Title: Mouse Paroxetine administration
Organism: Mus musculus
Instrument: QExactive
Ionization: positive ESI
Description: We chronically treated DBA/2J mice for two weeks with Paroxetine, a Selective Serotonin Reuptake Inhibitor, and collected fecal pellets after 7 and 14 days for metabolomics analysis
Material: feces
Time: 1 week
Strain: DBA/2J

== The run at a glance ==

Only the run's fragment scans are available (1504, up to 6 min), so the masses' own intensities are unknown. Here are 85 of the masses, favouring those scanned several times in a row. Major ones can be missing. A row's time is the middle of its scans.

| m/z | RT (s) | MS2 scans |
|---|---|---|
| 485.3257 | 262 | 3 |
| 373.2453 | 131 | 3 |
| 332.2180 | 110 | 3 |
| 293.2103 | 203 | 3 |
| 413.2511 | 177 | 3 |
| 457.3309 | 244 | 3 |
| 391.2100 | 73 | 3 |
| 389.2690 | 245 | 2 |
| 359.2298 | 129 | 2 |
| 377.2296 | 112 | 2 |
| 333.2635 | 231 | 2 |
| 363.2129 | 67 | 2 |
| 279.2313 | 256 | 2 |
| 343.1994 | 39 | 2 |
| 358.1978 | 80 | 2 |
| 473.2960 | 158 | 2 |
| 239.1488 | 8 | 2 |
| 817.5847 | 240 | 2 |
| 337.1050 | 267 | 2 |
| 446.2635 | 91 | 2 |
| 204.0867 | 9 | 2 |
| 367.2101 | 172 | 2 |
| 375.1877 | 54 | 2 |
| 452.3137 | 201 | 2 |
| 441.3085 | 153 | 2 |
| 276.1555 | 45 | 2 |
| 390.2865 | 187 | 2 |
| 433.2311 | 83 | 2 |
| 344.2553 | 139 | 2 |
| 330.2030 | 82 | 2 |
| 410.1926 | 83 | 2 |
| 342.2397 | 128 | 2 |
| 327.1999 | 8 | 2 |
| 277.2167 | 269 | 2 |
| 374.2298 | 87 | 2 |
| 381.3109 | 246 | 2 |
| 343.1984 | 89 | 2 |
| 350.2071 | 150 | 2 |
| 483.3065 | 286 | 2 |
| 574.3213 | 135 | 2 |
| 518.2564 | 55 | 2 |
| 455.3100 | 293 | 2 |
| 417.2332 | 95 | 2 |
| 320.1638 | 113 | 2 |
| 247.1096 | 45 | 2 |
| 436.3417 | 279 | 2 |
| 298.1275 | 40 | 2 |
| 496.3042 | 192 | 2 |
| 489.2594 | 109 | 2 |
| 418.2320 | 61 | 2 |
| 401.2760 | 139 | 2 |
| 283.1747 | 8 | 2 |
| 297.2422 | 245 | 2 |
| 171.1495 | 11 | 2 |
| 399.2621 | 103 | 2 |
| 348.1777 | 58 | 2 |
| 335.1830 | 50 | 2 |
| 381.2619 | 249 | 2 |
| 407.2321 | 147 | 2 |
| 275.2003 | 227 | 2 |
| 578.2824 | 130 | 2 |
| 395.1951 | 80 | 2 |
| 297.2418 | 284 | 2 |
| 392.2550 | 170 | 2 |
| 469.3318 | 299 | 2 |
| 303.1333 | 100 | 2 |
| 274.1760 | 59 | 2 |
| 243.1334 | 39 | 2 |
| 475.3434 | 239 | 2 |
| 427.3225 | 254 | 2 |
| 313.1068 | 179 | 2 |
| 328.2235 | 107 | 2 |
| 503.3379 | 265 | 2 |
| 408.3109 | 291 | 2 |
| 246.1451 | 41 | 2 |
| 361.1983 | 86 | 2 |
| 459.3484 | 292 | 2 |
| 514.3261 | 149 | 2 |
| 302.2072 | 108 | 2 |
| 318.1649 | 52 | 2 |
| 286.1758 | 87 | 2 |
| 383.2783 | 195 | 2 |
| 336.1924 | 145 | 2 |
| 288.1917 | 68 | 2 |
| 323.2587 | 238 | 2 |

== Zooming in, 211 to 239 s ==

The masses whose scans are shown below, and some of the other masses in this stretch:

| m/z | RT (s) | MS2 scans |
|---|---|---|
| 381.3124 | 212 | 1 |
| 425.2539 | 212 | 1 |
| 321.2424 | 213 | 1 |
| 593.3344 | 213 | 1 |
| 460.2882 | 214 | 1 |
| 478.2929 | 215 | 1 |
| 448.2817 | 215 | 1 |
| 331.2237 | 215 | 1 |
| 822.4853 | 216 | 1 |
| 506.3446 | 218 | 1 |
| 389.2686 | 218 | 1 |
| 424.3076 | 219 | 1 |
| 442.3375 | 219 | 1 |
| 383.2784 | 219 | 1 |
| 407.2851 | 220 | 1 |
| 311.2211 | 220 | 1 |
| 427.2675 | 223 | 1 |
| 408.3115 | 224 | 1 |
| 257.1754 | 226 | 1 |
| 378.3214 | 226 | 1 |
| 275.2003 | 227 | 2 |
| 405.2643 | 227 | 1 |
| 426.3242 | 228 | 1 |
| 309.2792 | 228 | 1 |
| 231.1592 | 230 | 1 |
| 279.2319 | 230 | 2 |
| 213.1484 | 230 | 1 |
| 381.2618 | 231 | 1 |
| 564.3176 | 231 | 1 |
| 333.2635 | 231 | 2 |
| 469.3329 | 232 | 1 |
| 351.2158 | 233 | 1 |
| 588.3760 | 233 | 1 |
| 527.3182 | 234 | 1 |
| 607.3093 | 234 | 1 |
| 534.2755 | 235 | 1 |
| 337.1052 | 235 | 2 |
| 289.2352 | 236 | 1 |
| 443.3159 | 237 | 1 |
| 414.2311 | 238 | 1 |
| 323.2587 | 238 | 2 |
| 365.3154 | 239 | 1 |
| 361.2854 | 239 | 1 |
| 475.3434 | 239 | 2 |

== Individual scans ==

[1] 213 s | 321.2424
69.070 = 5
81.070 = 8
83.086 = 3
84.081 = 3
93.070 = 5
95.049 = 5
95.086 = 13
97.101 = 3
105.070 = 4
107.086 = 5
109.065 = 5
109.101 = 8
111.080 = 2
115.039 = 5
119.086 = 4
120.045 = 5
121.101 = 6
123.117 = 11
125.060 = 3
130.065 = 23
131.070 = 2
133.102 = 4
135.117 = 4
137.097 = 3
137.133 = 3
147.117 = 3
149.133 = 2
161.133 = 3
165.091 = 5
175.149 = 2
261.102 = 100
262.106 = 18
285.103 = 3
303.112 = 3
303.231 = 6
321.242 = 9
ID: Ion formula C20H33O3+; adduct and structure open. Much of the strong signal is not assigned to this ion.

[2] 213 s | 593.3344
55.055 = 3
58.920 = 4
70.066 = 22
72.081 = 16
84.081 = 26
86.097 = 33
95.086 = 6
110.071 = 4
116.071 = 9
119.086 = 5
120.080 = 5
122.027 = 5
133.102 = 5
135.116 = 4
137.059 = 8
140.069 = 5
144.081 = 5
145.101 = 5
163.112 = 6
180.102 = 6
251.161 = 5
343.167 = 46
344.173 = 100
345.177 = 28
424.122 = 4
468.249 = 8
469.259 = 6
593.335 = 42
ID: Likely formula C33H44N4O6 ([M+H]+, ion C33H45N4O6+). Confidence 0.70. Class: Tetrapyrroles and derivatives.
Peak formulas, by exact mass: 593.335 C33H45N4O6+ (precursor); 469.259 C28H37O6+ (C5H8N4 lost); 468.249 C26H34N3O5+ (C7H11NO lost); 344.173 C19H24N2O4+•; 343.167 C19H23N2O4+; 251.161 C10H23N2O5+; 180.102 C10H14NO2+; 163.112 C11H15O+; 145.101 C11H13+; 144.081 C10H10N+; 137.059 C8H9O2+; 135.116 C10H15+; 133.102 C10H13+; 119.086 C9H11+; 116.071 C5H10NO2+; 110.071 C5H8N3+; 95.086 C7H11+; 86.097 C5H12N+; 84.081 C5H10N+; 72.081 C4H10N+; 70.066 C4H8N+
Chance of each structure for C33H44N4O6 [M+H]+: CCC1=C(C)C(Cc2[nH]c(C=C3N=C(CC4NC(=O)C(C)C4CC)C(C)=C3CCC(=O)O)c(CCC(=O)O)c2C)NC1=O (in silico): 0.16; not listed: 0.84

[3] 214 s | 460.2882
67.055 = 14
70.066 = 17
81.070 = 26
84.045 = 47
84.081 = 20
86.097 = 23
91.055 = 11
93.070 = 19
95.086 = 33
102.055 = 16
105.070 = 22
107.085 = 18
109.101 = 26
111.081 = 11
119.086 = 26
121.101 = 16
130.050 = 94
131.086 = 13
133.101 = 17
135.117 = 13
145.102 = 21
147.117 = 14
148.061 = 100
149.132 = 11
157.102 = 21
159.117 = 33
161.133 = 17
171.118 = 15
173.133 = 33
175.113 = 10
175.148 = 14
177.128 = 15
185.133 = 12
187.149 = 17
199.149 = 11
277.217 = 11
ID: Ion formula probably C23H42NO8+. Confidence 0.54.
Peak formulas, by exact mass: 277.217 C18H29O2+ (C5H13NO6 lost); 199.149 C15H19+; 187.149 C14H19+; 185.133 C14H17+; 177.128 C12H17O+; 175.148 C13H19+; 175.113 C12H15O+; 173.133 C13H17+; 171.118 C13H15+; 161.133 C12H17+; 159.117 C12H15+; 157.102 C12H13+; 149.132 C11H17+; 148.061 C5H10NO4+; 147.117 C11H15+; 145.102 C11H13+; 135.117 C10H15+; 133.101 C10H13+; 131.086 C10H11+; 130.050 C5H8NO3+; 121.101 C9H13+; 119.086 C9H11+; 111.081 C7H11O+; 109.101 C8H13+; 107.085 C8H11+; 105.070 C8H9+; 102.055 C4H8NO2+; 95.086 C7H11+; 93.070 C7H9+; 91.055 C7H7+; 86.097 C5H12N+; 84.081 C5H10N+; 84.045 C4H6NO+; 81.070 C6H9+; 70.066 C4H8N+; 67.055 C5H7+

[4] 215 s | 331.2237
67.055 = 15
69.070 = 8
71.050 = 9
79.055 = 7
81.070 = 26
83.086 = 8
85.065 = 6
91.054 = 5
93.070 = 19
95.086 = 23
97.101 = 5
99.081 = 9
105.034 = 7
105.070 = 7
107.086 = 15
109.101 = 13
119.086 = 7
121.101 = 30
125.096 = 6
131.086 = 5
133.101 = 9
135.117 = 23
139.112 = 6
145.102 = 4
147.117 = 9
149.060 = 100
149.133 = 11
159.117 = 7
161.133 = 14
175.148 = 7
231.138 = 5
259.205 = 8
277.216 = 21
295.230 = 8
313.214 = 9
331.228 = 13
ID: Small ions: 161.133 C12H17+, 149.133 C11H17+, 147.117 C11H15+, 135.117 C10H15+, 133.101 C10H13+, 121.101 C9H13+, 119.086 C9H11+, 109.101 C8H13+, 107.086 C8H11+, 105.070 C8H9+, 95.086 C7H11+, 93.070 C7H9+, 85.065 C5H9O+, 83.086 C6H11+, 81.070 C6H9+, 79.055 C6H7+, 71.050 C4H7O+, 69.070 C5H9+, 67.055 C5H7+. Ranked ion formulas (unconfirmed): C19H32NaO3+, score 0.43; C16H31N2O5+, score 0.42. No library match. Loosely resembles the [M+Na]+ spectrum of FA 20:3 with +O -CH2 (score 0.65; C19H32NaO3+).

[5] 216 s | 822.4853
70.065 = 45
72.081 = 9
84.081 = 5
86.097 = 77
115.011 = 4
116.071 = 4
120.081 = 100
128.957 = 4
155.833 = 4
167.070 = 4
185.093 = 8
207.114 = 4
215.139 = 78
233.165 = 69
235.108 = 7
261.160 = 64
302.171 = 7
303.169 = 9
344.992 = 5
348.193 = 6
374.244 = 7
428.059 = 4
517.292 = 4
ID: Small ions: 86.097 C5H12N+, 72.081 C4H10N+, 70.065 C4H8N+. Often a marker: 86.097 (leucine or isoleucine immonium), 70.065 (proline immonium); isomers are possible. No confident formula. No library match.

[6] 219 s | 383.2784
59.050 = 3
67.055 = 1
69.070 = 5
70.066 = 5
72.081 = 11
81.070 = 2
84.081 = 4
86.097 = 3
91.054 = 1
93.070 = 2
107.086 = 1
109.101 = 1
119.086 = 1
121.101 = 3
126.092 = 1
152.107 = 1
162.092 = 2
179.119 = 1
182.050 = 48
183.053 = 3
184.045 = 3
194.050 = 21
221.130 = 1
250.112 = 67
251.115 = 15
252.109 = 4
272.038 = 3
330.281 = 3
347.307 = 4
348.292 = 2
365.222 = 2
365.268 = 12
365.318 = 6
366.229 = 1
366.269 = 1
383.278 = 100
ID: Neutral losses: H2O to 365.268. Small ions: 84.081 C5H10N+, 72.081 C4H10N+, 70.066 C4H8N+, 69.070 C5H9+. No confident formula. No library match.

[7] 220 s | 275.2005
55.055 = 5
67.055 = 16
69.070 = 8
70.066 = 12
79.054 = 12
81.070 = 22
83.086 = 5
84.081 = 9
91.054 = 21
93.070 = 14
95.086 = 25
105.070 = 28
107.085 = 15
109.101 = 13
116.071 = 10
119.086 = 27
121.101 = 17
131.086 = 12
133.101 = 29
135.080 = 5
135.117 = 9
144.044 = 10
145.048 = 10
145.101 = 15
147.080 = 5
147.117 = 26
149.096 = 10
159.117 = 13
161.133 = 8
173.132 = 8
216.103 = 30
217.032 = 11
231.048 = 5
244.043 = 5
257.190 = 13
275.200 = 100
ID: Neutral losses: H2O to 257.190. Small ions: 173.132 C13H17+, 161.133 C12H17+, 159.117 C12H15+, 147.117 C11H15+, 145.101 C11H13+, 135.117 C10H15+, 133.101 C10H13+, 131.086 C10H11+, 121.101 C9H13+, 119.086 C9H11+, 109.101 C8H13+, 107.085 C8H11+, 105.070 C8H9+, 95.086 C7H11+, 93.070 C7H9+, 91.054 C7H7+, 84.081 C5H10N+, 83.086 C6H11+, 81.070 C6H9+, 79.054 C6H7+, 70.066 C4H8N+, 69.070 C5H9+, 67.055 C5H7+, 55.055 C4H7+. Often a marker: 91.054 (benzyl or tropylium), 84.081 (lysine or pipecolate immonium), 70.066 (proline immonium); isomers are possible. No confident formula. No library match.

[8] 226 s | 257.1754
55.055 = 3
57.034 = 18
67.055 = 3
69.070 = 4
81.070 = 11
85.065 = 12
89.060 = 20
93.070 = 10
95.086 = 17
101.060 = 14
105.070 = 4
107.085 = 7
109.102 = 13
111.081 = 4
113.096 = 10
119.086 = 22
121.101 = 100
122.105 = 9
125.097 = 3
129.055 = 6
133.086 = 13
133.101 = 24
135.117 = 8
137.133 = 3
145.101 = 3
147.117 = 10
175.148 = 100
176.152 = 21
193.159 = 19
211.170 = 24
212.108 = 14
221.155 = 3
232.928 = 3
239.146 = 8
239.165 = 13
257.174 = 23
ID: Likely formula C14H24O4 ([M+H]+, ion C14H25O4+). Confidence 0.93.
Peak formulas, by exact mass: 257.174 C14H25O4+ (precursor); 239.165 C14H23O3+ (H2O lost); 211.170 C13H23O2+ (CH2O2 lost); 193.159 C13H21O+ (CH2O2 + H2O lost); 175.148 C13H19+; 147.117 C11H15+; 135.117 C10H15+ (C4H10O4 lost); 133.101 C10H13+; 129.055 C6H9O3+ (C8H16O lost); 121.101 C9H13+ (C5H12O4 lost); 119.086 C9H11+; 113.096 C7H13O+ (C7H12O3 lost); 109.102 C8H13+ (C6H12O4 lost); 107.085 C8H11+ (C6H14O4 lost); 101.060 C5H9O2+ (C9H16O2 lost); 95.086 C7H11+ (C7H14O4 lost); 93.070 C7H9+ (C7H16O4 lost); 85.065 C5H9O+ (C9H16O3 lost); 81.070 C6H9+ (C8H16O4 lost); 57.034 C3H5O+

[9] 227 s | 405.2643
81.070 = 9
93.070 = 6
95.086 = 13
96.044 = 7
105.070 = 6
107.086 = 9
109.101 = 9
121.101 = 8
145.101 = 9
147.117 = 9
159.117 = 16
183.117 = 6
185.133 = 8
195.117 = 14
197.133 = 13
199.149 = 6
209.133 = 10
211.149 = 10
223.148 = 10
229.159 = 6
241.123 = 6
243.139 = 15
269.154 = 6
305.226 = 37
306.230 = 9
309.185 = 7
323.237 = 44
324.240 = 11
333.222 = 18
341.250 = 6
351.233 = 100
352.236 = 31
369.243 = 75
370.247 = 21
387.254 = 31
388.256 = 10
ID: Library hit: 3a-7,12-diketo-cholanic-acid; C24H36O5; [M+H]+; CC(CCC(=O)O)C1CCC2C3C(=O)CC4CC(O)CCC4(C)C3CC(=O)C12C. Regioisomers cannot be ruled out by MS2. (Steroids and steroid derivatives).
Peak formulas, by exact mass: 387.254 C24H35O4+ (H2O lost); 369.243 C24H33O3+ (2 H2O lost); 351.233 C24H31O2+ (3 H2O lost); 341.250 C23H33O2+ (CH2O2 + H2O lost); 333.222 C24H29O+; 323.237 C23H31O+; 309.185 C21H25O2+; 305.226 C23H29+; 243.139 C16H19O2+ (C8H18O3 lost); 229.159 C16H21O+ (C8H16O4 lost); 211.149 C16H19+ (C8H18O5 lost); 209.133 C16H17+; 199.149 C15H19+; 197.133 C15H17+; 195.117 C15H15+; 185.133 C14H17+; 183.117 C14H15+; 159.117 C12H15+; 147.117 C11H15+; 145.101 C11H13+; 107.086 C8H11+

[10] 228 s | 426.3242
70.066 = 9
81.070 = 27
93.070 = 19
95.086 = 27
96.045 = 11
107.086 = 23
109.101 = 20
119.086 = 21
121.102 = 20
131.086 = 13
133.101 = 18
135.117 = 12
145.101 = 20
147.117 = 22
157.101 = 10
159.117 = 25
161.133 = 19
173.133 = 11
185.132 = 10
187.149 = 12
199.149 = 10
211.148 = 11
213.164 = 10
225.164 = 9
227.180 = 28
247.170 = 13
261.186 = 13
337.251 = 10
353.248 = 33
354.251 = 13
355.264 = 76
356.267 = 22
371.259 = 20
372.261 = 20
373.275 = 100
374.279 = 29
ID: Ion formula C24H44NO5+; adduct and structure open. Confidence 0.97. Class: Steroids and steroid derivatives. A better scan would help confirm this.
Peak formulas, by exact mass: 373.275 C24H37O3+ (2 H2O + NH3 lost); 355.264 C24H35O2+; 337.251 C24H33O+; 227.180 C17H23+; 225.164 C17H21+; 213.164 C16H21+; 211.148 C16H19+; 199.149 C15H19+; 187.149 C14H19+; 185.132 C14H17+; 173.133 C13H17+; 161.133 C12H17+; 159.117 C12H15+; 157.101 C12H13+; 147.117 C11H15+; 145.101 C11H13+; 135.117 C10H15+; 133.101 C10H13+; 131.086 C10H11+; 121.102 C9H13+; 119.086 C9H11+; 109.101 C8H13+; 107.086 C8H11+; 95.086 C7H11+; 93.070 C7H9+; 81.070 C6H9+

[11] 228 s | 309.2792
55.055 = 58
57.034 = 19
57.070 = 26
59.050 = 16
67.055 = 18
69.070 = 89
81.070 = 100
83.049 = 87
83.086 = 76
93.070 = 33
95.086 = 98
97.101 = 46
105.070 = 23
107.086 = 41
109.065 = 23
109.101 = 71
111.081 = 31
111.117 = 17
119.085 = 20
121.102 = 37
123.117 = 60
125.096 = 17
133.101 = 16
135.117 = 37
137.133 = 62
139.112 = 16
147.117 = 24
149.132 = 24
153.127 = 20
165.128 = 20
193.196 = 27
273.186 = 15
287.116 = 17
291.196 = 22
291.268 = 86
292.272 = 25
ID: Ion formula C20H37O2+; adduct and structure open. Confidence 0.91.
Peak formulas, by exact mass: 291.268 C20H35O+ (H2O lost); 193.196 C14H25+ (C6H12O2 lost); 165.128 C11H17O+ (C9H20O lost); 153.127 C10H17O+ (C10H20O lost); 149.132 C11H17+ (C9H20O2 lost); 147.117 C11H15+; 139.112 C9H15O+ (C11H22O lost); 137.133 C10H17+ (C10H20O2 lost); 135.117 C10H15+ (C10H22O2 lost); 133.101 C10H13+; 125.096 C8H13O+ (C12H24O lost); 123.117 C9H15+ (C11H22O2 lost); 121.102 C9H13+ (C11H24O2 lost); 119.085 C9H11+; 111.117 C8H15+ (C12H22O2 lost); 111.081 C7H11O+ (C13H26O lost); 109.101 C8H13+; 109.065 C7H9O+; 107.086 C8H11+; 105.070 C8H9+; 97.101 C7H13+; 95.086 C7H11+; 93.070 C7H9+; 83.086 C6H11+; 83.049 C5H7O+; 81.070 C6H9+; 69.070 C5H9+; 67.055 C5H7+; 59.050 C3H7O+; 57.070 C4H9+; 57.034 C3H5O+; 55.055 C4H7+

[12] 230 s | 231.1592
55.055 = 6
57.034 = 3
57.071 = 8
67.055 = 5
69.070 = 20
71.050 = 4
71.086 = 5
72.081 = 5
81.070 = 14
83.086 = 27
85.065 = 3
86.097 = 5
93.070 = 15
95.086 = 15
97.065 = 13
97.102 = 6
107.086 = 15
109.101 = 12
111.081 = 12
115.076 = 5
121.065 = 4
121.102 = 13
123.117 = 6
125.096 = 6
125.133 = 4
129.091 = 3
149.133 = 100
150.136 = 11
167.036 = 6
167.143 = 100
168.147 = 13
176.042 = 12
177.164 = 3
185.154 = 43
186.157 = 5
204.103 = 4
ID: Likely formula C12H22O4 ([M+H]+, ion C12H23O4+). Confidence 1.00. Class: Fatty Acyls.
Peak formulas, by exact mass: 185.154 C11H21O2+ (CH2O2 lost); 167.143 C11H19O+ (CH2O2 + H2O lost); 149.133 C11H17+; 125.096 C8H13O+ (C4H10O3 lost); 123.117 C9H15+ (C3H8O4 lost); 121.102 C9H13+; 115.076 C6H11O2+ (C6H12O2 lost); 111.081 C7H11O+ (C5H12O3 lost); 109.101 C8H13+ (C4H10O4 lost); 107.086 C8H11+; 97.102 C7H13+ (C5H10O4 lost); 97.065 C6H9O+ (C6H14O3 lost); 95.086 C7H11+ (C5H12O4 lost); 93.070 C7H9+; 83.086 C6H11+ (C6H12O4 lost); 81.070 C6H9+ (C6H14O4 lost); 71.086 C5H11+ (C7H12O4 lost); 71.050 C4H7O+ (C8H16O3 lost); 69.070 C5H9+ (C7H14O4 lost); 67.055 C5H7+ (C7H16O4 lost); 57.071 C4H9+ (C8H14O4 lost); 55.055 C4H7+ (C8H16O4 lost)
Chance of each structure for C12H22O4 [M+H]+: Dodecanedioic acid, O=C(O)CCCCCCCCCCC(=O)O: 0.40; not listed: 0.60

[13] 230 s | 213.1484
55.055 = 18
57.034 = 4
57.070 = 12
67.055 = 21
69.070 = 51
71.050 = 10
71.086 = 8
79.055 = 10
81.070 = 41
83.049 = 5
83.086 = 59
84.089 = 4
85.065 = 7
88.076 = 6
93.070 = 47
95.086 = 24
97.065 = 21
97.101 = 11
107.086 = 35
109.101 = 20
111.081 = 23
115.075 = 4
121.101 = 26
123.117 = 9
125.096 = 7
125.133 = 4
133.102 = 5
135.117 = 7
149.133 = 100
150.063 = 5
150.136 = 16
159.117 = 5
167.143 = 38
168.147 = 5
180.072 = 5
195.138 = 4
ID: Comes out with scan 12, and the two masses fit one molecule, C12H22O4, as [M+H]+ there and [M+H-H2O]+ here. That would make the ion C12H21O3+.
Peak formulas, by exact mass: 195.138 C12H19O2+ (H2O lost); 167.143 C11H19O+ (CH2O2 lost); 159.117 C12H15+ (3 H2O lost); 149.133 C11H17+ (CH2O2 + H2O lost); 135.117 C10H15+ (C2H6O3 lost); 133.102 C10H13+; 125.133 C9H17+ (C3H4O3 lost); 125.096 C8H13O+ (C4H8O2 lost); 123.117 C9H15+ (C3H6O3 lost); 121.101 C9H13+ (C3H8O3 lost); 115.075 C6H11O2+ (C6H10O lost); 111.081 C7H11O+ (C5H10O2 lost); 109.101 C8H13+ (C4H8O3 lost); 107.086 C8H11+ (C4H10O3 lost); 97.101 C7H13+ (C5H8O3 lost); 97.065 C6H9O+ (C6H12O2 lost); 95.086 C7H11+ (C5H10O3 lost); 93.070 C7H9+ (C5H12O3 lost); 85.065 C5H9O+ (C7H12O2 lost); 83.086 C6H11+ (C6H10O3 lost); 83.049 C5H7O+ (C7H14O2 lost); 81.070 C6H9+ (C6H12O3 lost); 79.055 C6H7+ (C6H14O3 lost); 71.086 C5H11+ (C7H10O3 lost); 71.050 C4H7O+ (C8H14O2 lost); 69.070 C5H9+ (C7H12O3 lost); 67.055 C5H7+ (C7H14O3 lost); 57.070 C4H9+ (C8H12O3 lost); 57.034 C3H5O+ (C9H16O2 lost); 55.055 C4H7+ (C8H14O3 lost)

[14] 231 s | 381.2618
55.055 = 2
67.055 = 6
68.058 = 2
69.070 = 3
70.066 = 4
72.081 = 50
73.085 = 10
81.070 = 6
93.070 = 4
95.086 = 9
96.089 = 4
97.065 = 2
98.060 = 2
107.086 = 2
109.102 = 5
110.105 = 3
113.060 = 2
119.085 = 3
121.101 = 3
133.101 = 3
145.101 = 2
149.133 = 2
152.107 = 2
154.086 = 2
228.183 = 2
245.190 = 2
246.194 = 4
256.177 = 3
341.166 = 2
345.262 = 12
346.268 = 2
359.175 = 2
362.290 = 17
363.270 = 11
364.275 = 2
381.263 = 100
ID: Ion formula probably C20H38NaO5+. A better scan would help confirm this.

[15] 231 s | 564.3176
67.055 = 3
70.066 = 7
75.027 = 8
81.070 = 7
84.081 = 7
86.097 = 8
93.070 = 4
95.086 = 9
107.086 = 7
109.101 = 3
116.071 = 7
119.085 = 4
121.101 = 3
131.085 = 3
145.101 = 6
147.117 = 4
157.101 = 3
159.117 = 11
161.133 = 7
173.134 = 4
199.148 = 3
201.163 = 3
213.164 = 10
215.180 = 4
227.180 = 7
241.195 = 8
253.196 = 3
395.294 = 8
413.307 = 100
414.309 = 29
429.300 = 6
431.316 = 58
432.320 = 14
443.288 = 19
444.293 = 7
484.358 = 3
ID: Likely formula C27H46O9S ([M+NH4]+, ion C27H50NO9S+). Confidence 0.95. Class: Steroids and steroid derivatives.
Peak formulas, by exact mass: 443.288 C23H41NO7+•; 413.307 C24H45O3S+ (C3H5NO6 lost); 241.195 C18H25+; 227.180 C17H23+; 213.164 C16H21+; 161.133 C12H17+; 159.117 C12H15+; 145.101 C11H13+; 107.086 C8H11+; 95.086 C7H11+; 81.070 C6H9+; 75.027 C3H7S+

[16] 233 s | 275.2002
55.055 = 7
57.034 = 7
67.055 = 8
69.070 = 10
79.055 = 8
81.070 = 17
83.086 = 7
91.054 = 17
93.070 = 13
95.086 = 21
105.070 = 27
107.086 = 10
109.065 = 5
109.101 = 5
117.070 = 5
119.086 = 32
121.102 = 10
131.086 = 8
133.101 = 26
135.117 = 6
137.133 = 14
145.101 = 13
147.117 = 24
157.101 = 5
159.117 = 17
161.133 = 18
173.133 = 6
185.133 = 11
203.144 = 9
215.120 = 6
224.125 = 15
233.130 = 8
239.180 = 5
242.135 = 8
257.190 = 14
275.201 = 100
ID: Ion formula C18H27O2+; adduct and structure open. Confidence 1.00. Class: Fatty Acyls.
Peak formulas, by exact mass: 275.201 C18H27O2+ (precursor); 257.190 C18H25O+ (H2O lost); 239.180 C18H23+ (2 H2O lost); 203.144 C14H19O+ (C4H8O lost); 185.133 C14H17+ (C4H10O2 lost); 173.133 C13H17+ (C5H10O2 lost); 161.133 C12H17+ (C6H10O2 lost); 159.117 C12H15+ (C6H12O2 lost); 157.101 C12H13+ (C6H14O2 lost); 147.117 C11H15+ (C7H12O2 lost); 145.101 C11H13+ (C7H14O2 lost); 137.133 C10H17+ (C8H10O2 lost); 135.117 C10H15+ (C8H12O2 lost); 133.101 C10H13+ (C8H14O2 lost); 131.086 C10H11+ (C8H16O2 lost); 121.102 C9H13+ (C9H14O2 lost); 119.086 C9H11+ (C9H16O2 lost); 117.070 C9H9+ (C9H18O2 lost); 109.101 C8H13+ (C10H14O2 lost); 109.065 C7H9O+ (C11H18O lost); 107.086 C8H11+ (C10H16O2 lost); 105.070 C8H9+ (C10H18O2 lost); 95.086 C7H11+ (C11H16O2 lost); 93.070 C7H9+ (C11H18O2 lost); 91.054 C7H7+ (C11H20O2 lost); 83.086 C6H11+ (C12H16O2 lost); 81.070 C6H9+ (C12H18O2 lost); 79.055 C6H7+ (C12H20O2 lost); 69.070 C5H9+; 67.055 C5H7+; 57.034 C3H5O+; 55.055 C4H7+

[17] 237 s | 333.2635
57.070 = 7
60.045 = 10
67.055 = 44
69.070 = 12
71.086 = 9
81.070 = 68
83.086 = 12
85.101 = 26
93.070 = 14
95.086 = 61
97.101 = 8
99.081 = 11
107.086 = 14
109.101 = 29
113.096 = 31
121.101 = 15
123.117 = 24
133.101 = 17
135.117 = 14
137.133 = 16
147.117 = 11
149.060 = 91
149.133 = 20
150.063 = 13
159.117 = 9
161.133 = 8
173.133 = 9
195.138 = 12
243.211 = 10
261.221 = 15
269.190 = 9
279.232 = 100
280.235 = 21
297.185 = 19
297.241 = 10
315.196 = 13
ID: Tentatively 9,10,11-trihydroxyoctadecanoic acid, CCCCCCCC(O)C(O)C(O)CCCCCCCC(=O)O or a related isomer (C18H36O5, [M+H]+). Confidence 0.65. Class: Fatty Acyls.
Peak formulas, by exact mass: 279.232 C18H31O2+ (3 H2O lost); 261.221 C18H29O+; 243.211 C18H27+; 173.133 C13H17+; 161.133 C12H17+; 159.117 C12H15+; 149.133 C11H17+; 147.117 C11H15+; 137.133 C10H17+; 135.117 C10H15+; 133.101 C10H13+; 123.117 C9H15+; 121.101 C9H13+; 113.096 C7H13O+; 109.101 C8H13+; 107.086 C8H11+; 99.081 C6H11O+; 97.101 C7H13+; 95.086 C7H11+; 93.070 C7H9+; 85.101 C6H13+; 83.086 C6H11+; 81.070 C6H9+; 71.086 C5H11+; 69.070 C5H9+; 67.055 C5H7+; 57.070 C4H9+
Chance of each structure for C18H36O5 [M+H]+: 9,10,11-trihydroxyoctadecanoic acid, CCCCCCCC(O)C(O)C(O)CCCCCCCC(=O)O: 0.06; Isophloionolic acid, O=C(O)CCCCCCCC(O)C(O)CCCCCCCCO: 0.05; 9,10,12-trihydroxyoctadecanoic acid, CCCCCCC(O)CC(O)C(O)CCCCCCCC(=O)O: 0.03; not listed: 0.86

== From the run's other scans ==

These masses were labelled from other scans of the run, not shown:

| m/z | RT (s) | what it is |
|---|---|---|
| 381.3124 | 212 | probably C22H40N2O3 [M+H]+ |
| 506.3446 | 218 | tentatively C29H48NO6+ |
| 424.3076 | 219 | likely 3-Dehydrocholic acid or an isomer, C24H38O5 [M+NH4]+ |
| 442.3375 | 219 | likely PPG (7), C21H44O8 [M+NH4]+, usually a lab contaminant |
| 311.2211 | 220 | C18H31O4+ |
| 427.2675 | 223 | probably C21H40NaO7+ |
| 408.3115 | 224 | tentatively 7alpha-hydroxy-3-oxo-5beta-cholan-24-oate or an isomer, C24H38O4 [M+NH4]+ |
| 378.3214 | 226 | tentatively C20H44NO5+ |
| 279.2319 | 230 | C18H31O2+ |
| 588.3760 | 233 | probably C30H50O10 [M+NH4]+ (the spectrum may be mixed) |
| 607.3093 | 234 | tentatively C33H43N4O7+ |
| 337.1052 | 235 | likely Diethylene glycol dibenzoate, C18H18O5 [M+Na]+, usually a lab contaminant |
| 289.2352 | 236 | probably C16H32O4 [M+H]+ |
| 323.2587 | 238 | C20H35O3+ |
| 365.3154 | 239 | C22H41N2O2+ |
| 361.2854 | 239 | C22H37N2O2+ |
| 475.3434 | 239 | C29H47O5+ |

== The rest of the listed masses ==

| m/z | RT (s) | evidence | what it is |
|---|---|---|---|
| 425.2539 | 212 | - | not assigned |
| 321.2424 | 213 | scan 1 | probably C20H33O3+ (the spectrum may be mixed) |
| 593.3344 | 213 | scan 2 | probably C33H44N4O6 [M+H]+ |
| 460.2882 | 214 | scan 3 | tentatively C23H42NO8+ |
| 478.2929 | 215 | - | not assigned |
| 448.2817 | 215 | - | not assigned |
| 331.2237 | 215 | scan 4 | not assigned |
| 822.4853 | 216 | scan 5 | not assigned |
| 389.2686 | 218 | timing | probably [M+H-H2O]+ of the molecule that gives 424.3076 (likely 3-Dehydrocholic acid or an isomer) |
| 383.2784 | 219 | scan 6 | not assigned |
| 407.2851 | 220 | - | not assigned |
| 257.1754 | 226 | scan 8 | probably C14H24O4 [M+H]+ |
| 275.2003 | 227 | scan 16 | C18H27O2+ |
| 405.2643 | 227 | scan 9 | putatively 3a-7,12-diketo-cholanic-acid, C24H36O5 [M+H]+ |
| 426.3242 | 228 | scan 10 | probably C24H44NO5+ |
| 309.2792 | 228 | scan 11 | C20H37O2+ |
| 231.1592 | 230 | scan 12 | probably C12H22O4 [M+H]+ |
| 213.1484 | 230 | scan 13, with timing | probably [M+H-H2O]+ of the molecule that gives 231.1592 (C12H22O4) |
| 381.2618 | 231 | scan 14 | tentatively C20H38NaO5+ |
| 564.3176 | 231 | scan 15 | probably C27H46O9S [M+NH4]+ |
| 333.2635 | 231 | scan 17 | tentatively 9,10,11-trihydroxyoctadecanoic acid or an isomer, C18H36O5 [M+H]+ |
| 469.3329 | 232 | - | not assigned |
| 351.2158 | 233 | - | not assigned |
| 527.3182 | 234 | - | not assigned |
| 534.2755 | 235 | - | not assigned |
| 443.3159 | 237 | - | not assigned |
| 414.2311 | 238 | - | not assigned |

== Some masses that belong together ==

- At 219 s, 2 masses probably come from one molecule, likely 3-Dehydrocholic acid or an isomer (C24H38O5): 424.3076 [M+NH4]+ and 389.2686 [M+H-H2O]+.
- At 230 s, 2 masses probably come from one molecule, C12H22O4: 231.1592 [M+H]+ and 213.1484 [M+H-H2O]+.